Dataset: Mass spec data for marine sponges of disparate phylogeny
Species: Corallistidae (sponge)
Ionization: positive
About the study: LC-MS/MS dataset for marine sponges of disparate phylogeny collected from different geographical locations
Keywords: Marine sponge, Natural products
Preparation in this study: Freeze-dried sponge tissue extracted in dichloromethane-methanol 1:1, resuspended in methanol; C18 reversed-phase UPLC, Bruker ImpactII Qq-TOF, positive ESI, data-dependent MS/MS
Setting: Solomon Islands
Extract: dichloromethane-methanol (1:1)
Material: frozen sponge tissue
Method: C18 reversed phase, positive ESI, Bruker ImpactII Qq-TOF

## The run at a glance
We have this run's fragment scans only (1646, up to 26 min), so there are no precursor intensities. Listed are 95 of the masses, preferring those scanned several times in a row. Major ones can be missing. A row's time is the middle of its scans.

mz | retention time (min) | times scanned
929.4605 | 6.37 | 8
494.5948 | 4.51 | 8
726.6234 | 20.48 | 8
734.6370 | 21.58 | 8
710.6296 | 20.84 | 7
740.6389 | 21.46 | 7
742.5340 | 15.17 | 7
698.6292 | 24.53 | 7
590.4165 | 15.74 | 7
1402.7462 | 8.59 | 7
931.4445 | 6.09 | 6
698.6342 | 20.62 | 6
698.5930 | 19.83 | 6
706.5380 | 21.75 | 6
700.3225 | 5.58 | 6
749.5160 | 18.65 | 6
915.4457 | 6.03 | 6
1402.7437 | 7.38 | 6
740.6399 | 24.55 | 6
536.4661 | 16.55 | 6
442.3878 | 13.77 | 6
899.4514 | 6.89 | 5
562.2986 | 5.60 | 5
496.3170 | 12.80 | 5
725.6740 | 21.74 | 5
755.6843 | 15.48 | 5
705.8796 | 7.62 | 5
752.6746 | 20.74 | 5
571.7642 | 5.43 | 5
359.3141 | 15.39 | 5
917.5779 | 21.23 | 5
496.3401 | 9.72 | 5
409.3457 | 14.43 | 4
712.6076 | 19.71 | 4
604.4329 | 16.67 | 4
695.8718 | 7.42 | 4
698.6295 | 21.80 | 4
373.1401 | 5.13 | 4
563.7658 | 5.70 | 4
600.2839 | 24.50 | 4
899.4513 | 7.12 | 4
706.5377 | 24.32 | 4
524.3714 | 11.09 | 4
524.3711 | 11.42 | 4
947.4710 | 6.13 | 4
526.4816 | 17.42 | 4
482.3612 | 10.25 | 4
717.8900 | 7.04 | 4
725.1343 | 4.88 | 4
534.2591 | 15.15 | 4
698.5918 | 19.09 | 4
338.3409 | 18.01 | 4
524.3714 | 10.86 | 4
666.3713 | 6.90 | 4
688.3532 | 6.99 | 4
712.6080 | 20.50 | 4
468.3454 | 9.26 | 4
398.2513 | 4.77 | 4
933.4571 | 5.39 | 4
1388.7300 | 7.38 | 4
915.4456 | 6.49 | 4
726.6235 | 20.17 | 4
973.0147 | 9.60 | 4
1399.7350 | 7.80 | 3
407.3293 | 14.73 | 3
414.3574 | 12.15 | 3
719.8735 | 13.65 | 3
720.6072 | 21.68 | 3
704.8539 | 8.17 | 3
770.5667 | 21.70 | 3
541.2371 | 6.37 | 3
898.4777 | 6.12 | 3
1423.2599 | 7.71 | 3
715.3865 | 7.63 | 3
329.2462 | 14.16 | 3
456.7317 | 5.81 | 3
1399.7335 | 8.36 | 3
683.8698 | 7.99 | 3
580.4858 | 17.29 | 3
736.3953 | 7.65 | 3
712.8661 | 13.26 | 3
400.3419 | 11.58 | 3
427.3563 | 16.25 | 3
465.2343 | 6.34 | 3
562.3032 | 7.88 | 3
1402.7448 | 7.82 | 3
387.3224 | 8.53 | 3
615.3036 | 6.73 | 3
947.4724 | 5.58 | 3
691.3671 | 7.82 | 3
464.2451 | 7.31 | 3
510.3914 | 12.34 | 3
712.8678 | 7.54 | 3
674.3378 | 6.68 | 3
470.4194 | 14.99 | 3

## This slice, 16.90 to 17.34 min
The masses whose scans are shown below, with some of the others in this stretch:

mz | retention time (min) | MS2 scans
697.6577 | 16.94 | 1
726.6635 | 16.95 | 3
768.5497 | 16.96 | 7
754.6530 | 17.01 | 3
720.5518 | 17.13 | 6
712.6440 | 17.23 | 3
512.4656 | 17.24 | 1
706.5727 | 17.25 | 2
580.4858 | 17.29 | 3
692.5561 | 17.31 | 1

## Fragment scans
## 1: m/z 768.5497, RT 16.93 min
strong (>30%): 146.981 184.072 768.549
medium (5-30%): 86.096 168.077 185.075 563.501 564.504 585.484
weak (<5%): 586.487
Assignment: Tentative composition C43H79NO8P+.
Annotated peaks: 86.096 C5H12N+; 168.077 C5H15NO3P+; 184.072 C5H15NO4P+; 563.501 C36H67O4+; 585.484 C38H65O4+ (C5H14NO4P lost); 768.549 C43H79NO8P+ (precursor)

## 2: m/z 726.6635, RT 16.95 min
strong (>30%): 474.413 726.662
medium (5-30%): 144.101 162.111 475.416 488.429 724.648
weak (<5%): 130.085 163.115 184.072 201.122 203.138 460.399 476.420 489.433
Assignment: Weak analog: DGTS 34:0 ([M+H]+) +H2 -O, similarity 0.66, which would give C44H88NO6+.

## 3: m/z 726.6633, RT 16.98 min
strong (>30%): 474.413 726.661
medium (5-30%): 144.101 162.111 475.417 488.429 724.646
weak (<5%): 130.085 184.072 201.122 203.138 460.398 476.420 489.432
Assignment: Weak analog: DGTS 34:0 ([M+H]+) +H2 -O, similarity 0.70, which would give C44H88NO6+.

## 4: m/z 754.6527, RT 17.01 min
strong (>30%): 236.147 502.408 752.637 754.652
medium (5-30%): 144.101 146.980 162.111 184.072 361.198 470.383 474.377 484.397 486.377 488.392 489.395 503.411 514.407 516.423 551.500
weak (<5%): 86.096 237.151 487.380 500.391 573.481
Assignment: Level 3: DGTS 35:0 | C45H87NO7 | [M+H]+.
Annotated peaks: 144.101 C7H14NO2+; 162.111 C7H16NO3+; 236.147 C10H22NO5+; 470.383 C27H52NO5+; 474.377 C26H52NO6+; 484.397 C28H54NO5+; 486.377 C27H52NO6+; 488.392 C27H54NO6+; 500.391 C28H54NO6+; 502.408 C28H56NO6+; 514.407 C29H56NO6+; 516.423 C29H58NO6+; 551.500 C35H67O4+; 754.652 C45H88NO7+ (precursor)

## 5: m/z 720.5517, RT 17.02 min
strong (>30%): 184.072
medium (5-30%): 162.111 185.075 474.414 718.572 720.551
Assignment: Level 3: PC 31:0 | C39H78NO8P | [M+H]+.
Annotated peaks: 162.111 C7H16NO3+; 184.072 C5H15NO4P+; 474.414 C27H56NO5+; 720.551 C39H79NO8P+ (precursor)

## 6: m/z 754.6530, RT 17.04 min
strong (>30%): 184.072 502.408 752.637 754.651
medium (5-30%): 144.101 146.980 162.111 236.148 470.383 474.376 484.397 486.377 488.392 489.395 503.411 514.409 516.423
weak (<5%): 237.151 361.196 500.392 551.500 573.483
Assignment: DGTS or DGTA betaine lipid; DGTS 35:0; C45H87NO7; [M+H]+.
Annotated peaks: 144.101 C7H14NO2+; 162.111 C7H16NO3+; 236.148 C10H22NO5+; 470.383 C27H52NO5+; 474.376 C26H52NO6+; 484.397 C28H54NO5+; 486.377 C27H52NO6+; 488.392 C27H54NO6+; 500.392 C28H54NO6+; 502.408 C28H56NO6+; 514.409 C29H56NO6+; 516.423 C29H58NO6+; 551.500 C35H67O4+; 754.651 C45H88NO7+ (precursor)

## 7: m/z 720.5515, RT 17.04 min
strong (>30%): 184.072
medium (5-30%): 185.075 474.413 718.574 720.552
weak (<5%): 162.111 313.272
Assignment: PC 31:0, C39H78NO8P, [M+H]+; phosphatidylcholine by its class-specific fragments. Only the total of carbons and double bonds is known.
Annotated peaks: 162.111 C7H16NO3+; 184.072 C5H15NO4P+; 313.272 C19H37O3+; 474.413 C27H56NO5+; 720.552 C39H79NO8P+ (precursor)

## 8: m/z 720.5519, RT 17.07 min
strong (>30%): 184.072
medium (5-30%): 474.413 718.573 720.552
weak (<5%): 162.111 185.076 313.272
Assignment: Fragments are those of a phosphatidylcholine. Mass fits PC 31:0, C39H78NO8P, as [M+H]+. Sum composition; the individual chains are not resolved.
Annotated peaks: 162.111 C7H16NO3+; 184.072 C5H15NO4P+; 313.272 C19H37O3+; 474.413 C27H56NO5+; 720.552 C39H79NO8P+ (precursor)

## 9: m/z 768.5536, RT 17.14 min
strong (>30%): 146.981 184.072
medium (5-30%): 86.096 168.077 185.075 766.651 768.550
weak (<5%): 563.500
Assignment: Tentative composition C43H79NO8P+.
Annotated peaks: 86.096 C5H12N+; 168.077 C5H15NO3P+; 184.072 C5H15NO4P+; 563.500 C36H67O4+; 768.550 C43H79NO8P+ (precursor)

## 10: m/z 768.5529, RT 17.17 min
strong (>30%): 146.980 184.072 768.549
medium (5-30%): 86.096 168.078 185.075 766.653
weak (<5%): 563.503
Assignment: Tentative composition C43H79NO8P+.
Annotated peaks: 86.096 C5H12N+; 168.078 C5H15NO3P+; 184.072 C5H15NO4P+; 563.503 C36H67O4+; 768.549 C43H79NO8P+ (precursor)

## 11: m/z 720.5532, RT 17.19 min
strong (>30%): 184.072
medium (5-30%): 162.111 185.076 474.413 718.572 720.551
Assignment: phosphatidylcholine; PC 31:0; C39H78NO8P; [M+H]+.
Annotated peaks: 162.111 C7H16NO3+; 184.072 C5H15NO4P+; 474.413 C27H56NO5+; 720.551 C39H79NO8P+ (precursor)

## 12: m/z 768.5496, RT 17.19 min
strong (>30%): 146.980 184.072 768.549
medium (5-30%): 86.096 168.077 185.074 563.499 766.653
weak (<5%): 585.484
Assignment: Tentative composition C43H79NO8P+.
Annotated peaks: 86.096 C5H12N+; 168.077 C5H15NO3P+; 184.072 C5H15NO4P+; 563.499 C36H67O4+; 585.484 C38H65O4+ (C5H14NO4P lost); 768.549 C43H79NO8P+ (precursor)

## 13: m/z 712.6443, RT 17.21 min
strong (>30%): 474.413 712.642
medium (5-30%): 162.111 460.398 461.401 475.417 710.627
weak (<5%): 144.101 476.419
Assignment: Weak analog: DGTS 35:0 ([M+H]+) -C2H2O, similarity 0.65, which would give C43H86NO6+. Candidate ion formulas, none certain: C43H86NO6+, score 0.74. Under C43H86NO6+: assigned product ions: 474.413 C27H56NO5+, 460.398 C26H54NO5+, 162.111 C7H16NO3+.

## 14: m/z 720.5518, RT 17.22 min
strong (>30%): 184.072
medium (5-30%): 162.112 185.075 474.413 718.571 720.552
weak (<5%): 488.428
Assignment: Fragments are those of a phosphatidylcholine. Mass fits PC 31:0, C39H78NO8P, as [M+H]+. Only the total of carbons and double bonds is known.
Annotated peaks: 162.112 C7H16NO3+; 184.072 C5H15NO4P+; 474.413 C27H56NO5+; 488.428 C28H58NO5+; 720.552 C39H79NO8P+ (precursor)

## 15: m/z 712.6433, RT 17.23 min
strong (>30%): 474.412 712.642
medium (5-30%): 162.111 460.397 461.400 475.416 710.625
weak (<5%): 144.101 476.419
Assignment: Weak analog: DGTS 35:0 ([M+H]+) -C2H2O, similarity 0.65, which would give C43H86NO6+. Candidate ion formulas, none certain: C43H86NO6+, score 0.75. Under C43H86NO6+: fragments: 474.412 C27H56NO5+, 460.397 C26H54NO5+, 162.111 C7H16NO3+.

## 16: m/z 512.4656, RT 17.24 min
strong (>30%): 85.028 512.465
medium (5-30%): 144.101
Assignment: Tentative composition C31H62NO4+. Estimated probability 0.73.
Annotated peaks: 85.028 C4H5O2+; 144.101 C7H14NO2+; 512.465 C31H62NO4+ (precursor)

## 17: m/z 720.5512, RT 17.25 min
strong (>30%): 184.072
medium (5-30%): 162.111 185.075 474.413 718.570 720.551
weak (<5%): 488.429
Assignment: Fragments are those of a phosphatidylcholine. Mass fits PC 31:0, C39H78NO8P, as [M+H]+.
Annotated peaks: 162.111 C7H16NO3+; 184.072 C5H15NO4P+; 474.413 C27H56NO5+; 488.429 C28H58NO5+; 720.551 C39H79NO8P+ (precursor)

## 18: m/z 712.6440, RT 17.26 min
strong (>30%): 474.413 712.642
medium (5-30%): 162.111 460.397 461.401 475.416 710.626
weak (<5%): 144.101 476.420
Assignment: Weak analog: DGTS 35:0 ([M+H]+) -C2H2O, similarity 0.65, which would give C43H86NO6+. Candidate ion formulas, none certain: C43H86NO6+, score 0.74. Under C43H86NO6+: assigned ions: 474.413 C27H56NO5+, 460.397 C26H54NO5+, 162.111 C7H16NO3+.

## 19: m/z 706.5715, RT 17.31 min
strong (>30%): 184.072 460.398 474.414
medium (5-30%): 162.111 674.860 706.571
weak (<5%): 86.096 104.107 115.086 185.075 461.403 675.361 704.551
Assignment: Level 3: PC O-31:0 | C39H80NO7P | [M+H]+. Sum composition; the individual chains are not resolved.
Annotated peaks: 86.096 C5H12N+; 104.107 C5H14NO+; 162.111 C7H16NO3+; 184.072 C5H15NO4P+; 706.571 C39H81NO7P+ (precursor)

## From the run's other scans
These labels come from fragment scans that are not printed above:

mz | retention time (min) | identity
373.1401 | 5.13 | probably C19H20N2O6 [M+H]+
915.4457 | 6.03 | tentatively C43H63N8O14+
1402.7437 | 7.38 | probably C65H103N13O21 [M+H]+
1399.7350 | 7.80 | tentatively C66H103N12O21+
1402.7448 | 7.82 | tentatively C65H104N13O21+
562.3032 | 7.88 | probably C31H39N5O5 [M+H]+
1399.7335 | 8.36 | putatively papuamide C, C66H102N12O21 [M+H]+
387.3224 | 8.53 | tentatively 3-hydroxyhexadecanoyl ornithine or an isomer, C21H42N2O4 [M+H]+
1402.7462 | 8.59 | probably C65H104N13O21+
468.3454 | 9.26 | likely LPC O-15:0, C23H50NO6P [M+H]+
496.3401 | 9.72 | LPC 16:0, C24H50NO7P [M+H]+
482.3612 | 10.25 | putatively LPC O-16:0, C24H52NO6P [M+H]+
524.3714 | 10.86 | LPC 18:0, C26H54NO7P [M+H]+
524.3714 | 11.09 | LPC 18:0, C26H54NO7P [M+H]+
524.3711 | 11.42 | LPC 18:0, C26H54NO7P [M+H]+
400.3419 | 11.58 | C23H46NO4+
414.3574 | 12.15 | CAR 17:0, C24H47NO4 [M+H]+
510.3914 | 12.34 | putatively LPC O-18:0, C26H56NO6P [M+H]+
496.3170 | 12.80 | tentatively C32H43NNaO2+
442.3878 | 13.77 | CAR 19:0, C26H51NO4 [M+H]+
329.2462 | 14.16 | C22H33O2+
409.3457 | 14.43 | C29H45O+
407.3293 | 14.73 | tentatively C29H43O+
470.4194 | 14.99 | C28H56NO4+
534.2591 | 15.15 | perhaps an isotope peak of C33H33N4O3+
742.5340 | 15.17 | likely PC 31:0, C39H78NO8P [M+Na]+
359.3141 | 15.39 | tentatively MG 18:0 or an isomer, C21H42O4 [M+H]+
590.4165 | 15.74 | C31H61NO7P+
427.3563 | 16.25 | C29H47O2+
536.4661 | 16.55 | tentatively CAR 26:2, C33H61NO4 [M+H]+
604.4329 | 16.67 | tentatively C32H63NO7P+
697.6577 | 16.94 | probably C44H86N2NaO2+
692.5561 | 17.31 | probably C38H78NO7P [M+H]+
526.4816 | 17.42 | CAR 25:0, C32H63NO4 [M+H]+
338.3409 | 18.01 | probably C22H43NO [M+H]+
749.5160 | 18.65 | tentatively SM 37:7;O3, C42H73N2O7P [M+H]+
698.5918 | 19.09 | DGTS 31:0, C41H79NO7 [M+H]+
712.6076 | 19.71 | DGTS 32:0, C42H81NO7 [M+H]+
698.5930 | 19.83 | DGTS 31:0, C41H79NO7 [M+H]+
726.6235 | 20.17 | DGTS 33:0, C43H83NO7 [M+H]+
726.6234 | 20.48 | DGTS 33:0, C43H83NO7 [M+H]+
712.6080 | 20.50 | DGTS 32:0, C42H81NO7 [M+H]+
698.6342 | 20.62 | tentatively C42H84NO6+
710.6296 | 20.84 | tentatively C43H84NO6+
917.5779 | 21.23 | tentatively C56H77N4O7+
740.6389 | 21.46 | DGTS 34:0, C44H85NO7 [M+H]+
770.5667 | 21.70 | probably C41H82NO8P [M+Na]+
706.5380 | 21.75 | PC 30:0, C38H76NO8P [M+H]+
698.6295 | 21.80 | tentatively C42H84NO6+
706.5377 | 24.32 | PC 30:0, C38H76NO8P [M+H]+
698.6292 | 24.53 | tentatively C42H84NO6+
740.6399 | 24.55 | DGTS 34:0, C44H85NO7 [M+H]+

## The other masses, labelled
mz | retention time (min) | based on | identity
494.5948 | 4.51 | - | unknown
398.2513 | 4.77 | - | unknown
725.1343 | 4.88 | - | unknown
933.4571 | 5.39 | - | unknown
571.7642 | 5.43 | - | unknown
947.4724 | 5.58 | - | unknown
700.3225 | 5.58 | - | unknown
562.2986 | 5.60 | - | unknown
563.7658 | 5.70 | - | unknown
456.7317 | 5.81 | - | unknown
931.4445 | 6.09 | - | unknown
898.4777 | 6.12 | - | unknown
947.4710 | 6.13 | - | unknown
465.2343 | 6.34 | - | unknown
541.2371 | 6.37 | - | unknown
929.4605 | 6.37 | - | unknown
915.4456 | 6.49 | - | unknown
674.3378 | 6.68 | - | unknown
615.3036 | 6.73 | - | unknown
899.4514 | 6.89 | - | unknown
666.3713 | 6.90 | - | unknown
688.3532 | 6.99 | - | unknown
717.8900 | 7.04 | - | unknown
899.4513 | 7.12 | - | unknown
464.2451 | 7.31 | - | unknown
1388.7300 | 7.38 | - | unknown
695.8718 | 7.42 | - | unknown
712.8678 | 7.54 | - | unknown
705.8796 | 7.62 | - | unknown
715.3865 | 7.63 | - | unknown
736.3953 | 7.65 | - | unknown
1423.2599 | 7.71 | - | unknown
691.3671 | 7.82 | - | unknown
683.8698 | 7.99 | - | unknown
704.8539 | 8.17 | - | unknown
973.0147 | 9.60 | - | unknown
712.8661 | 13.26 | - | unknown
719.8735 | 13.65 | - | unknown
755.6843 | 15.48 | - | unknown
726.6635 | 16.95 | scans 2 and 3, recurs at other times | unknown (perhaps background, or a peak's tail)
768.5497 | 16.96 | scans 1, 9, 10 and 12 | tentatively C43H79NO8P+
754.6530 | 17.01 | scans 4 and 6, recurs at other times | DGTS 35:0, C45H87NO7 [M+H]+ (perhaps background, or a peak's tail)
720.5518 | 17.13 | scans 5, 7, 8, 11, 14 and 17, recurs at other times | PC 31:0, C39H78NO8P [M+H]+ (perhaps background, or a peak's tail)
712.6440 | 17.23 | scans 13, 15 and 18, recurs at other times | unknown (perhaps background, or a peak's tail)
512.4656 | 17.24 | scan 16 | tentatively C31H62NO4+
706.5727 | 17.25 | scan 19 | PC O-31:0, C39H80NO7P [M+H]+
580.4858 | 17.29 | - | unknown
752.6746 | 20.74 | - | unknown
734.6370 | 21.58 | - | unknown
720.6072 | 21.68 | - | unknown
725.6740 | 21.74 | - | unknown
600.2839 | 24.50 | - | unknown